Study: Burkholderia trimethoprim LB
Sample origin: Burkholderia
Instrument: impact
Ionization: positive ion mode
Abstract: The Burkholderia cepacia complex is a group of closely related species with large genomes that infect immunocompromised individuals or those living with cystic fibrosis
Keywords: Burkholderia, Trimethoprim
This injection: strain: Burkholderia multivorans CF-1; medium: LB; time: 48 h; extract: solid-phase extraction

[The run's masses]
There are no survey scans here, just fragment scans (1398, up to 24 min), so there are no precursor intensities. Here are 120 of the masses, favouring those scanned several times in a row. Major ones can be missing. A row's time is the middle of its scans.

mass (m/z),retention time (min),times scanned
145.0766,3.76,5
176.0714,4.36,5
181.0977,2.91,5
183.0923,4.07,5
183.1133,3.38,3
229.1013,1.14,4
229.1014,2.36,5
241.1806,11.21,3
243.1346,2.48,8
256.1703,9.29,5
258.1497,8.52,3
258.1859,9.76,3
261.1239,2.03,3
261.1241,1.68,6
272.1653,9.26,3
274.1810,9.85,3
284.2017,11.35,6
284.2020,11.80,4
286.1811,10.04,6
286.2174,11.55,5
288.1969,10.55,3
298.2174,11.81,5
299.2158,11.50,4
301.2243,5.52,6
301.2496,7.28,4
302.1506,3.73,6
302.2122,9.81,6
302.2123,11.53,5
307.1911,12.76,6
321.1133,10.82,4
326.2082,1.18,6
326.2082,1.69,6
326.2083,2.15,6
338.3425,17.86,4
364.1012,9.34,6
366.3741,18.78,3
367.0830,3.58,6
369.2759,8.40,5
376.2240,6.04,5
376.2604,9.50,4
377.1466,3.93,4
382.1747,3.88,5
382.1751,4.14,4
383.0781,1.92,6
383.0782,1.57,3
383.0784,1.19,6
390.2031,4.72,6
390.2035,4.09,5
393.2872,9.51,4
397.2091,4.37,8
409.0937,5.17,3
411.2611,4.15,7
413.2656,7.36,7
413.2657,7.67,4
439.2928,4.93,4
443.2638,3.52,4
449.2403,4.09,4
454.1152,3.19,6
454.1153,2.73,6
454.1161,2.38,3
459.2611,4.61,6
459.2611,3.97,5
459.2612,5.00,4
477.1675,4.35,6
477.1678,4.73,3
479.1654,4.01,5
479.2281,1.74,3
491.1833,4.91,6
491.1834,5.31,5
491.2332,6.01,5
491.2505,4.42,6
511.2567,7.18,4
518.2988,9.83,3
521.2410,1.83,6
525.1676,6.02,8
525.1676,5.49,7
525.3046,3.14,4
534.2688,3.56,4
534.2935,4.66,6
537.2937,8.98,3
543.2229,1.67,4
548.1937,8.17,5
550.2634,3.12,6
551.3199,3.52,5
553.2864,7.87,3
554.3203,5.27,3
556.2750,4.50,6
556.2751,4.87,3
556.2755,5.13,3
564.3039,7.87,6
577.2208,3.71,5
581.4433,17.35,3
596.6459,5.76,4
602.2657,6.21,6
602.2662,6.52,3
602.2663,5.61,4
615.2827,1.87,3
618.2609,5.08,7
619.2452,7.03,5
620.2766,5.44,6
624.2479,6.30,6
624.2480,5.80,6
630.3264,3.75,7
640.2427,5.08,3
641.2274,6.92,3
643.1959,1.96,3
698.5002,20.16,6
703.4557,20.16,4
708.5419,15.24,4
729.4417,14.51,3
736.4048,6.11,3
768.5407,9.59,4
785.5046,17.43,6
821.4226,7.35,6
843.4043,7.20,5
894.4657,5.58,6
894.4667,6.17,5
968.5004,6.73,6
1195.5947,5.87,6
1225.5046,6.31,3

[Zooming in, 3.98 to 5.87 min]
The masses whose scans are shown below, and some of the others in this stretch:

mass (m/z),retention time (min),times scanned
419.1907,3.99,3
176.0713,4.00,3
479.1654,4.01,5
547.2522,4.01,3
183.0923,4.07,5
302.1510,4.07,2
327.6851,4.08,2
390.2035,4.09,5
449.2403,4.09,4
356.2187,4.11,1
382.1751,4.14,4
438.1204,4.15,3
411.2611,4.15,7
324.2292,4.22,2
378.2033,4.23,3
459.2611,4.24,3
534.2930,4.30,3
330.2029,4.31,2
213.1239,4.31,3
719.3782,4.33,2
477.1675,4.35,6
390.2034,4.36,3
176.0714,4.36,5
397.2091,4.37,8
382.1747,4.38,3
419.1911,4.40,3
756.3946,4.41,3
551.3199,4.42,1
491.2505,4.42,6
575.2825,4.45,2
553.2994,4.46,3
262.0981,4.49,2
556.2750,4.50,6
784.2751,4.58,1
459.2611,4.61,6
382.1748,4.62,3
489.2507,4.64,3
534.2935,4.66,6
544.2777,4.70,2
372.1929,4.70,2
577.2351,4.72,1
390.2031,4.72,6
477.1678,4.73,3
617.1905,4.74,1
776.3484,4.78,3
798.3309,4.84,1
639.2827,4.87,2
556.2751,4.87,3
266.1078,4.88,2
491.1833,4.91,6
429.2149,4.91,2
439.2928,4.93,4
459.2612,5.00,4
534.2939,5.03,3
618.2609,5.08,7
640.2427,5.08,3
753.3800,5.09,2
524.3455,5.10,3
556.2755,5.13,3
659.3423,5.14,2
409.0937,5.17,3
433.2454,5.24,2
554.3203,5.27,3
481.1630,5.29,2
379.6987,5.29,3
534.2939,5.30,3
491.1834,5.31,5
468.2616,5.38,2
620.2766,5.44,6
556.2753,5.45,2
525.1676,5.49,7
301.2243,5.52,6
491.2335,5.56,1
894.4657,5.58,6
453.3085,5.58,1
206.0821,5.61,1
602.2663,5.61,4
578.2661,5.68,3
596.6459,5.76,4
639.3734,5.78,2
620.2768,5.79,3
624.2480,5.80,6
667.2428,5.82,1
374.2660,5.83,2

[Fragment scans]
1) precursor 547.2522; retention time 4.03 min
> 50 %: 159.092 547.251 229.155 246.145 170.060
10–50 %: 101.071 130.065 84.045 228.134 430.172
Likely formula C25H34N6O8 ([M+H]+, ion C25H35N6O8+). Estimated probability 0.98. Class: Polypeptides.
Candidates for C25H34N6O8 [M+H]+, with the chance of each: CC(C)C(NC(=O)C(CCC(N)=O)NC(=O)C(CC(=O)O)NC(=O)C(N)Cc1c[nH]c2ccccc12)C(=O)O (in silico): 22%; not listed: 78%
Peaks: m/z 84.045 C4H6NO+; m/z 101.071 C4H9N2O+; m/z 130.065 C9H8N+; m/z 159.092 C10H11N2+; m/z 170.060 C11H8NO+; m/z 228.134 C10H18N3O3+; m/z 229.155 C11H21N2O3+; m/z 246.145 C10H20N3O4+; m/z 430.172 C20H24N5O6+; m/z 547.251 precursor

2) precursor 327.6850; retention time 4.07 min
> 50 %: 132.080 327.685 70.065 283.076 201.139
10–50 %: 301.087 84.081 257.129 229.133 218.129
Small ions: 84.081 C5H10N+, 70.065 C4H8N+. Possible markers: 84.081 (lysine or pipecolate immonium), 70.065 (proline immonium). No confident formula. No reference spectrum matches.

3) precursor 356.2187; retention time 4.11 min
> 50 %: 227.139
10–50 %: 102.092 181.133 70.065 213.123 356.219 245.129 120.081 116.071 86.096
Likely formula C17H29N3O5 ([M+H]+, ion C17H30N3O5+). Estimated probability 0.94.
Peaks: m/z 70.065 C4H8N+; m/z 86.096 C5H12N+; m/z 102.092 C5H12NO+; m/z 116.071 C5H10NO2+; m/z 120.081 C8H10N+; m/z 181.133 C10H17N2O+; m/z 213.123 C10H17N2O3+; m/z 227.139 C11H19N2O3+; m/z 245.129 C14H17N2O2+; m/z 356.219 precursor

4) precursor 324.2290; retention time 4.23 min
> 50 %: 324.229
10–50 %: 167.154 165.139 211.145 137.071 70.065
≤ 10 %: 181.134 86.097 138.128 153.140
Ion formula C17H30N3O3+; adduct and structure open. Estimated probability 0.96. Class: Carboxylic acids and derivatives.
Peaks: m/z 70.065 C4H8N+; m/z 86.097 C5H12N+; m/z 137.071 C7H9N2O+; m/z 138.128 C9H16N+; m/z 153.140 C9H17N2+; m/z 165.139 C10H17N2+; m/z 167.154 C10H19N2+; m/z 181.134 C10H17N2O+; m/z 324.229 precursor

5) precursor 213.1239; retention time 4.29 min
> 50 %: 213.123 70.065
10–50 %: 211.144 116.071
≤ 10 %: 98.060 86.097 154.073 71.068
Likely formula C10H16N2O3 ([M+H]+, ion C10H17N2O3+). Estimated probability 0.98. Class: Carboxylic acids and derivatives.
Candidates for C10H16N2O3 [M+H]+, with the chance of each: Pro-Pro, O=C(O)C1CCCN1C(=O)C1CCCN1: 49%; not listed: 51%
Peaks: m/z 70.065 C4H8N+; m/z 86.097 C5H12N+; m/z 98.060 C5H8NO+; m/z 116.071 C5H10NO2+; m/z 213.123 precursor

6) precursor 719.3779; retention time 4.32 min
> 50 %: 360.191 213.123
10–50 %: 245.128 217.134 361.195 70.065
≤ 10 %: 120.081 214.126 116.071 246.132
Ion formula C38H51N6O8+; adduct and structure open. Estimated probability 0.98.
Peaks: m/z 70.065 C4H8N+; m/z 116.071 C5H10NO2+; m/z 120.081 C8H10N+; m/z 213.123 C10H17N2O3+; m/z 217.134 C13H17N2O+; m/z 245.128 C14H17N2O2+; m/z 360.191 C19H26N3O4+

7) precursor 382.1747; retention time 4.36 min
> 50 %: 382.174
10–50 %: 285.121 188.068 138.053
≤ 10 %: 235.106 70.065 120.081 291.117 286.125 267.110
Likely Phe-Pro-Pro, NC(Cc1ccccc1)C(=O)N1CCCC1C(=O)N1CCCC1C(=O)O or a close isomer (C19H25N3O4, [M+Na]+). Estimated probability 0.75.
Peaks: m/z 70.065 C4H8N+; m/z 120.081 C8H10N+; m/z 138.053 C5H9NNaO2+; m/z 188.068 C9H11NNaO2+; m/z 235.106 C10H16N2NaO3+; m/z 267.110 C14H16N2NaO2+; m/z 285.121 C14H18N2NaO3+; m/z 382.174 precursor

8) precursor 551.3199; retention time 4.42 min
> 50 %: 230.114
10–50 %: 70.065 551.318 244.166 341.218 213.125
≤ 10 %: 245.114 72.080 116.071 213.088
Small ions: 116.071 C5H10NO2+, 72.080 C4H10N+, 70.065 C4H8N+. Possible markers: 70.065 (proline immonium). No confident formula. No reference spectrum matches.

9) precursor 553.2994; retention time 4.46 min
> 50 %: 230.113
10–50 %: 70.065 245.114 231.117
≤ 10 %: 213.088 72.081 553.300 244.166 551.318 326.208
Likely formula C25H40N6O8 ([M+H]+, ion C25H41N6O8+). Estimated probability 0.97.
Candidates for C25H40N6O8 [M+H]+, with the chance of each: CCC(C)C(NC(=O)C1CCC(=O)N1)C(=O)NC(C(=O)N1CCCC1C(=O)NC(CC(N)=O)C(=O)O)C(C)C (in silico): 16%; CC(C)CC(NC(=O)C1CCC(=O)N1)C(=O)NC(C(=O)N1CCCC1C(=O)NC(CC(N)=O)C(=O)O)C(C)C (in silico): 3%; not listed: 81%
Peaks: m/z 70.065 C4H8N+; m/z 72.081 C4H10N+; m/z 230.113 C9H16N3O4+; m/z 244.166 C11H22N3O3+; m/z 245.114 C10H17N2O5+; m/z 326.208 C16H28N3O4+; m/z 553.300 precursor

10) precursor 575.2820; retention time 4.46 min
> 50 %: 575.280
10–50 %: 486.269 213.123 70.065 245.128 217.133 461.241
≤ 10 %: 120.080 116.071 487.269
Comes out with scan 9, and the two masses fit one molecule, C25H40N6O8, as [M+H]+ there and [M+Na]+ here. So this ion is probably C25H40N6NaO8+.
Peaks: m/z 70.065 C4H8N+; m/z 116.071 C5H10NO2+; m/z 120.080 C8H10N+; m/z 213.123 C10H17N2O3+; m/z 217.133 C13H17N2O+; m/z 245.128 C14H17N2O2+; m/z 461.241 C23H33N4O6+; m/z 486.269 C23H37N5NaO5+; m/z 575.280 precursor

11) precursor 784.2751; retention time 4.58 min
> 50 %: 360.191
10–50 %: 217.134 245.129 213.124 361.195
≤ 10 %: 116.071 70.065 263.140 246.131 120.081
Small ions: 116.071 C5H10NO2+, 70.065 C4H8N+. No confident formula. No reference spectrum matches.

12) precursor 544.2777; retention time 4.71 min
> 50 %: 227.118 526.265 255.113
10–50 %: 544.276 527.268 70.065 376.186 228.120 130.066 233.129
Losses from the precursor: H2O to 526.265. Small ions: 70.065 C4H8N+. Possible markers: 70.065 (proline immonium). No confident formula. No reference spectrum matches.

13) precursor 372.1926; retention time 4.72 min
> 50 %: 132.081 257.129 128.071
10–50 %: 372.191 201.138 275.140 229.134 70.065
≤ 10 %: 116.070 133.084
Likely formula C20H25N3O4 ([M+H]+, ion C20H26N3O4+). Estimated probability 0.94. Class: Carboxylic acids and derivatives.
Peaks: m/z 70.065 C4H8N+; m/z 116.070 C5H10NO2+; m/z 128.071 C6H10NO2+; m/z 132.081 C9H10N+; m/z 201.138 C13H17N2+; m/z 229.134 C14H17N2O+; m/z 257.129 C15H17N2O2+; m/z 372.191 precursor

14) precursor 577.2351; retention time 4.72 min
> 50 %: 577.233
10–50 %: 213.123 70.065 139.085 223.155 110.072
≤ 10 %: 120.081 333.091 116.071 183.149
Small ions: 120.081 C8H10N+, 116.071 C5H10NO2+, 110.072 C5H8N3+, 70.065 C4H8N+. Possible markers: 120.081 (phenylalanine immonium), 110.072 (histidine immonium), 70.065 (proline immonium). Ranked ion formulas (unconfirmed): C22H42N4NaO8S2+ 0.12. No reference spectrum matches.

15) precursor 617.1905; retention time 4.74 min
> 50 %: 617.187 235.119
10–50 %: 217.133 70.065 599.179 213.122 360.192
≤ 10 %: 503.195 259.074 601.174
Level 4: C27H27F3N8O4S | [M+H]+.
Peaks: m/z 70.065 C4H8N+; m/z 235.119 C11H15N4O2+; m/z 599.179 C27H26F3N8O3S+; m/z 601.174 C27H26F3N7O4S+•; m/z 617.187 precursor

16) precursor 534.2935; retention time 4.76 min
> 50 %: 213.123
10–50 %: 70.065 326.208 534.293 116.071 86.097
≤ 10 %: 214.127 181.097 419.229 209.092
Likely formula C26H39N5O7 ([M+H]+, ion C26H40N5O7+). Estimated probability 0.97.
Peaks: m/z 70.065 C4H8N+; m/z 86.097 C5H12N+; m/z 116.071 C5H10NO2+; m/z 181.097 C9H13N2O2+; m/z 213.123 C10H17N2O3+; m/z 326.208 C16H28N3O4+; m/z 419.229 C21H31N4O5+; m/z 534.293 precursor

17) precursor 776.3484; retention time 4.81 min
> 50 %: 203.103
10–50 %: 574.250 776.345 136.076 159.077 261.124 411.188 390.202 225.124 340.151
Likely formula C35H49N7O13 ([M+H]+, ion C35H50N7O13+). Estimated probability 0.95. Class: Polypeptides.
Candidates for C35H49N7O13 [M+H]+, with the chance of each: CC(C)CC(NC(=O)C1CCC(=O)N1)C(=O)NC(CC(=O)O)C(=O)NC(C)C(=O)NC(Cc1ccc(O)cc1)C(=O)N1CCCC1C(=O)NC(CO)C(=O)O (in silico): 15%; not listed: 85%
Peaks: m/z 136.076 C8H10NO+; m/z 159.077 C6H11N2O3+; m/z 203.103 C8H15N2O4+; m/z 225.124 C11H17N2O3+; m/z 261.124 C14H17N2O3+; m/z 390.202 C20H28N3O5+; m/z 411.188 C18H27N4O7+; m/z 776.345 precursor

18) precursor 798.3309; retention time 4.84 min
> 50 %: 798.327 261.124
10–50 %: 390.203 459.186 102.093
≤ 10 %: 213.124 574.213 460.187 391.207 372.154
Comes out with scan 17, and the two masses fit one molecule, C35H49N7O13, as [M+H]+ there and [M+Na]+ here. The ion is then C35H49N7NaO13+.
Peaks: m/z 213.124 C10H17N2O3+; m/z 798.327 precursor

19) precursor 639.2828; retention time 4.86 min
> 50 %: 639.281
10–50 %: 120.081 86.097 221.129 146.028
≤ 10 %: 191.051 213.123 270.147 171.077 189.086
Small ions: 120.081 C8H10N+, 86.097 C5H12N+. Possible markers: 120.081 (phenylalanine immonium), 86.097 (leucine or isoleucine immonium). No confident formula. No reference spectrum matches.

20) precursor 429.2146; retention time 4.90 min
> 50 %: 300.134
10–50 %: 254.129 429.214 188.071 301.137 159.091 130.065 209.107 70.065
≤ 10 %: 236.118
Ion formula probably C22H29N4O5+. Estimated probability 0.65.
Peaks: m/z 70.065 C4H8N+; m/z 130.065 C9H8N+; m/z 159.091 C10H11N2+; m/z 188.071 C11H10NO2+; m/z 209.107 C14H13N2+; m/z 236.118 C15H14N3+; m/z 254.129 C15H16N3O+; m/z 300.134 C16H18N3O3+; m/z 429.214 precursor

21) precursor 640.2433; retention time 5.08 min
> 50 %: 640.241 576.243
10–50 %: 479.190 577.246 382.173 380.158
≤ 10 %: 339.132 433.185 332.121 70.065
Likely formula C29H39N5O8S ([M+Na]+, ion C29H39N5NaO8S+). Estimated probability 0.95.
Peaks: m/z 70.065 C4H8N+; m/z 576.243 C28H35N5NaO7+; m/z 640.241 precursor

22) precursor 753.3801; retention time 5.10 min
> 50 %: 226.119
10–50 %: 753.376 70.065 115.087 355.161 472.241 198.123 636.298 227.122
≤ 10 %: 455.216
Likely formula C33H52N8O12 ([M+H]+, ion C33H53N8O12+). Estimated probability 0.90.
Peaks: m/z 70.065 C4H8N+; m/z 115.087 C5H11N2O+; m/z 198.123 C9H16N3O2+; m/z 226.119 C10H16N3O3+; m/z 455.216 C21H27N8O4+; m/z 636.298 C28H42N7O10+; m/z 753.376 precursor

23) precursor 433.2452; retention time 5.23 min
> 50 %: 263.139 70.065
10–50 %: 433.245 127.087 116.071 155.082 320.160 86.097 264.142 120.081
Likely formula C22H32N4O5 ([M+H]+, ion C22H33N4O5+). Estimated probability 0.99.
Candidates for C22H32N4O5 [M+H]+, with the chance of each: CC(C)CC(N)C(=O)NCC(=O)N1CCCC1C(=O)NC(Cc1ccccc1)C(=O)O (in silico): 9%; CCC(C)C(N)C(=O)NCC(=O)N1CCCC1C(=O)NC(Cc1ccccc1)C(=O)O (in silico): 5%; not listed: 86%
Peaks: m/z 70.065 C4H8N+; m/z 86.097 C5H12N+; m/z 116.071 C5H10NO2+; m/z 120.081 C8H10N+; m/z 127.087 C6H11N2O+; m/z 155.082 C7H11N2O2+; m/z 263.139 C14H19N2O3+; m/z 320.160 C16H22N3O4+; m/z 433.245 precursor

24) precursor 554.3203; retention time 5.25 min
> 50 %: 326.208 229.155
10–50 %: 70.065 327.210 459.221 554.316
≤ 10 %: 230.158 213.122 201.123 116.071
Likely formula C26H43N5O8 ([M+H]+, ion C26H44N5O8+). Estimated probability 0.90.
Candidates for C26H43N5O8 [M+H]+, with the chance of each: CCC(C)C(NC(=O)C1CCCN1C(=O)C1CCCN1C(=O)C(NC(=O)C(N)CC(=O)O)C(C)CC)C(=O)O (in silico): 8%; CCC(C)C(NC(=O)C(N)CC(=O)O)C(=O)N1CCCC1C(=O)N1CCCC1C(=O)NC(CC(C)C)C(=O)O (in silico): 3%; not listed: 89%
Peaks: m/z 70.065 C4H8N+; m/z 116.071 C5H10NO2+; m/z 201.123 C9H17N2O3+; m/z 229.155 C11H21N2O3+; m/z 326.208 C16H28N3O4+; m/z 554.316 precursor

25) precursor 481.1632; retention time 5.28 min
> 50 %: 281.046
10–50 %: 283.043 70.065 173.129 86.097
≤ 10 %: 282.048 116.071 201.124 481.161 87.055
Small ions: 173.129 C8H17N2O2+, 116.071 C5H10NO2+, 86.097 C5H12N+, 70.065 C4H8N+. Possible markers: 70.065 (proline immonium). No confident formula. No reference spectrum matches.

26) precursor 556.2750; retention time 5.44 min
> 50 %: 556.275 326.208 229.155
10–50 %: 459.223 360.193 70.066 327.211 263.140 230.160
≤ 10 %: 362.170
Ion formula probably C26H39N5NaO7+. Estimated probability 0.59.
Candidates for C26H39N5O7 [M+Na]+, with the chance of each: CCC(C)C(NC(=O)C1CCCN1C(=O)C1CCC(=O)N1)C(=O)N1CCCC1C(=O)N1CCCC1C(=O)O (in silico): 6%; CC(C)CC(NC(=O)C1CCCN1C(=O)C1CCC(=O)N1)C(=O)N1CCCC1C(=O)N1CCCC1C(=O)O (in silico): 4%; not listed: 90%
Peaks: m/z 70.066 C4H8N+; m/z 229.155 C11H21N2O3+; m/z 263.140 C14H19N2O3+; m/z 326.208 C16H28N3O4+; m/z 556.275 precursor

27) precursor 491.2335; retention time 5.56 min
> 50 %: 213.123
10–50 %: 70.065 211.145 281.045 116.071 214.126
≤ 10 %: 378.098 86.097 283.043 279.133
Likely formula C24H34N4O5S ([M+H]+, ion C24H35N4O5S+). Estimated probability 0.98. Class: Polypeptides.
Candidates for C24H34N4O5S [M+H]+, with the chance of each: CSCCC(N)C(=O)NC(Cc1ccccc1)C(=O)N1CCCC1C(=O)N1CCCC1C(=O)O (in silico): 20%; not listed: 80%
Peaks: m/z 70.065 C4H8N+; m/z 86.097 C5H12N+; m/z 116.071 C5H10NO2+; m/z 211.145 C11H19N2O2+; m/z 213.123 C10H17N2O3+

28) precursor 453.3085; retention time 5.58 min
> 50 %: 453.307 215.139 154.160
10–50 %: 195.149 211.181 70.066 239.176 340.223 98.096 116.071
Likely formula C23H40N4O5 ([M+H]+, ion C23H41N4O5+). Estimated probability 0.93.
Peaks: m/z 70.066 C4H8N+; m/z 98.096 C6H12N+; m/z 116.071 C5H10NO2+; m/z 154.160 C10H20N+; m/z 195.149 C11H19N2O+; m/z 211.181 C12H23N2O+; m/z 215.139 C10H19N2O3+; m/z 239.176 C13H23N2O2+; m/z 340.223 C17H30N3O4+; m/z 453.307 precursor

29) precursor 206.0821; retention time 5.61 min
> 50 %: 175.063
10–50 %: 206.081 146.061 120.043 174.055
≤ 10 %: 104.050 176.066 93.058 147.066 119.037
Likely formula C11H11NO3 ([M+H]+, ion C11H12NO3+). Estimated probability 0.98.
Peaks: m/z 104.050 C7H6N+; m/z 146.061 C9H8NO+; m/z 174.055 C10H8NO2+; m/z 175.063 C10H9NO2+•; m/z 206.081 precursor

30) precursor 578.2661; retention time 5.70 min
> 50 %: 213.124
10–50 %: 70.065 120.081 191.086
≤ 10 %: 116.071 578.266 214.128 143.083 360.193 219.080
Small ions: 120.081 C8H10N+, 116.071 C5H10NO2+, 70.065 C4H8N+. No confident formula. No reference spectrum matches.

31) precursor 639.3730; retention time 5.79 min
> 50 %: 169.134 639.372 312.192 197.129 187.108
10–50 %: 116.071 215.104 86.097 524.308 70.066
Likely formula C30H50N6O9 ([M+H]+, ion C30H51N6O9+). Estimated probability 0.99. Class: Polypeptides.
Peaks: m/z 70.066 C4H8N+; m/z 86.097 C5H12N+; m/z 116.071 C5H10NO2+; m/z 169.134 C9H17N2O+; m/z 187.108 C8H15N2O3+; m/z 197.129 C10H17N2O2+; m/z 215.104 C10H11N6+; m/z 312.192 C15H26N3O4+; m/z 524.308 C25H42N5O7+; m/z 639.372 precursor

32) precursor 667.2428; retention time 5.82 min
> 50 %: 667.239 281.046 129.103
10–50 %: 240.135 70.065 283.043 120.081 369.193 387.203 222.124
Small ions: 129.103 C6H13N2O+, 120.081 C8H10N+, 70.065 C4H8N+. Possible markers: 120.081 (phenylalanine immonium), 70.065 (proline immonium). No confident formula. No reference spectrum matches.

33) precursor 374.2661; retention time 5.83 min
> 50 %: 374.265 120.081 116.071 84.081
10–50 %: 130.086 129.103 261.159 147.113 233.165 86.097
Likely formula C18H35N3O5 ([M+H]+, ion C18H36N3O5+). Estimated probability 0.94.
Candidates for C18H35N3O5 [M+H]+, with the chance of each: CCCCCCCC(O)CC(=O)NCC(=O)NC(CCCCN)C(=O)O (in silico): 19%; not listed: 81%
Peaks: m/z 84.081 C5H10N+; m/z 86.097 C5H12N+; m/z 116.071 C5H10NO2+; m/z 120.081 C8H10N+; m/z 129.103 C6H13N2O+; m/z 130.086 C6H12NO2+; m/z 147.113 C6H15N2O2+; m/z 261.159 C15H21N2O2+; m/z 374.265 precursor

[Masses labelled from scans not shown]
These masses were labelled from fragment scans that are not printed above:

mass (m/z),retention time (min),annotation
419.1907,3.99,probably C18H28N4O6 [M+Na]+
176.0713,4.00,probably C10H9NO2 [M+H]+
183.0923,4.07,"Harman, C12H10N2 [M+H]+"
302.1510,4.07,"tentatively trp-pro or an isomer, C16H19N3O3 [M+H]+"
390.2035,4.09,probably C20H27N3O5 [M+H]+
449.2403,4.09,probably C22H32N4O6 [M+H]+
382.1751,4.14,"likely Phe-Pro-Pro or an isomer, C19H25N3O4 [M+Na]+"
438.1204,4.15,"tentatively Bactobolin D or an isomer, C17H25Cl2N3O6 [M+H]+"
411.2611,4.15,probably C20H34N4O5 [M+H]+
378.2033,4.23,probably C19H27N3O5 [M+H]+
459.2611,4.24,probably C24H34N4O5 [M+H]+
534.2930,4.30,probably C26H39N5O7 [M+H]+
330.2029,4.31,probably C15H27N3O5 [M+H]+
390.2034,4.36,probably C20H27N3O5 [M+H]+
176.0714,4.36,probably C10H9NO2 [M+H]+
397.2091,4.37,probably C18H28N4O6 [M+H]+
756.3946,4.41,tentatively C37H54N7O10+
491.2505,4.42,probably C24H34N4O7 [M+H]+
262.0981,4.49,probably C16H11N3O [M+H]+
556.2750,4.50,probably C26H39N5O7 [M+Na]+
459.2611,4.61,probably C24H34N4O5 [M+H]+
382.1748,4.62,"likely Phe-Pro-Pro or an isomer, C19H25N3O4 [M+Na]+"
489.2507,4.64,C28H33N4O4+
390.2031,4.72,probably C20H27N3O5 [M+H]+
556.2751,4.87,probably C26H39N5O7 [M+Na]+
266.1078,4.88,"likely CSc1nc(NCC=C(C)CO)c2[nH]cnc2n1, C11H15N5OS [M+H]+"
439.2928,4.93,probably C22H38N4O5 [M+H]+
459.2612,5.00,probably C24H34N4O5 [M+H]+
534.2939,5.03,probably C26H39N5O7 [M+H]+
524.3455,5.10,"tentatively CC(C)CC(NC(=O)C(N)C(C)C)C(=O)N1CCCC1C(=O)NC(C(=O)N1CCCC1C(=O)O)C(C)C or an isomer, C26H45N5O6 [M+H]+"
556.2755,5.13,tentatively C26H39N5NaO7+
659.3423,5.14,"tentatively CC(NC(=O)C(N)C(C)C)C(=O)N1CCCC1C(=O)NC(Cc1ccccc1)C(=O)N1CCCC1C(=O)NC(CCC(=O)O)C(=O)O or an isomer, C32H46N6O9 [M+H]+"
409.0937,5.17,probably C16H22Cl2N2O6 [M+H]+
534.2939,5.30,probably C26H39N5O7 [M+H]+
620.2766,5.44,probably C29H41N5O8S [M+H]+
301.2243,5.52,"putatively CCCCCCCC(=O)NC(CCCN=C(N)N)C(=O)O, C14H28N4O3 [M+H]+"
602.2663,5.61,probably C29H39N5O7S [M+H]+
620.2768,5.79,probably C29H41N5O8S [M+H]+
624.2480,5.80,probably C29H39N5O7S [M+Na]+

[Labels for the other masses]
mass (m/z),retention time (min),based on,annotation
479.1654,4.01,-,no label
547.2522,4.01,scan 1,probably C25H34N6O8 [M+H]+
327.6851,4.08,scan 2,no label
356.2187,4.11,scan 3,probably C17H29N3O5 [M+H]+
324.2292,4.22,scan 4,C17H30N3O3+
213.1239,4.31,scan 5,probably C10H16N2O3 [M+H]+
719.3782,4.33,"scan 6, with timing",probably [2M+H]+ of the molecule that gives 382.1747 (likely Phe-Pro-Pro or an isomer)
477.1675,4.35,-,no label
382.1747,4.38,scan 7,"likely Phe-Pro-Pro or an isomer, C19H25N3O4 [M+Na]+"
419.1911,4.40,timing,probably [M+Na]+ of the molecule that gives 397.2091 (C18H28N4O6)
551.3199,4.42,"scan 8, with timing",probably [M+NH4]+ of the molecule that gives 556.2750 (C26H39N5O7)
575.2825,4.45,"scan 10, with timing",probably [M+Na]+ of the molecule that gives 553.2994 (C25H40N6O8)
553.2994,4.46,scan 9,probably C25H40N6O8 [M+H]+
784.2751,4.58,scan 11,no label
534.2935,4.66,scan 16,probably C26H39N5O7 [M+H]+
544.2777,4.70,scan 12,no label
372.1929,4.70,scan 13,probably C20H25N3O4 [M+H]+
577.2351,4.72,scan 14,no label
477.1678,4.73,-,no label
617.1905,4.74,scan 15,probably C27H27F3N8O4S [M+H]+
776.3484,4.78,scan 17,probably C35H49N7O13 [M+H]+
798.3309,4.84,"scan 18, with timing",probably [M+Na]+ of the molecule that gives 776.3484 (C35H49N7O13)
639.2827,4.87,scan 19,no label
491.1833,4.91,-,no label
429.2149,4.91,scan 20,tentatively C22H29N4O5+
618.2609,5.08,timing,probably [M+H]+ of the molecule that gives 640.2427 (C29H39N5O8S)
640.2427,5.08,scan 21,probably C29H39N5O8S [M+Na]+
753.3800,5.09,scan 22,probably C33H52N8O12 [M+H]+
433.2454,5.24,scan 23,probably C22H32N4O5 [M+H]+
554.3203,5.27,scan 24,probably C26H43N5O8 [M+H]+
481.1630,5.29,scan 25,no label
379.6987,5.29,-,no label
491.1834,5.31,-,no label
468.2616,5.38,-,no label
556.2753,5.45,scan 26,tentatively C26H39N5NaO7+
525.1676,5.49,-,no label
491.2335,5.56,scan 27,probably C24H34N4O5S [M+H]+
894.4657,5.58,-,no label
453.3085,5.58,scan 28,probably C23H40N4O5 [M+H]+
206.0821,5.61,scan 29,probably C11H11NO3 [M+H]+
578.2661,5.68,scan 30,no label
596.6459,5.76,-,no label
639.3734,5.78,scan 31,probably C30H50N6O9 [M+H]+
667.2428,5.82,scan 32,no label
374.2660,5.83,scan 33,probably C18H35N3O5 [M+H]+

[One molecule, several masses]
- At 4.37 min, 2 masses probably come from one molecule, C18H28N4O6: 397.2091 [M+H]+ and 419.1911 [M+Na]+.
- At 4.38 min, 2 masses probably come from one molecule, likely Phe-Pro-Pro or an isomer (C19H25N3O4): 382.1747 [M+Na]+ and 719.3782 [2M+H]+.
- At 4.46 min, 2 masses probably come from one molecule, C25H40N6O8: 553.2994 [M+H]+ and 575.2825 [M+Na]+.
- At 4.50 min, 2 masses probably come from one molecule, C26H39N5O7: 556.2750 [M+Na]+ and 551.3199 [M+NH4]+.
- At 4.78 min, 2 masses probably come from one molecule, C35H49N7O13: 776.3484 [M+H]+ and 798.3309 [M+Na]+.
- At 5.08 min, 2 masses probably come from one molecule, C29H39N5O8S: 640.2427 [M+Na]+ and 618.2609 [M+H]+.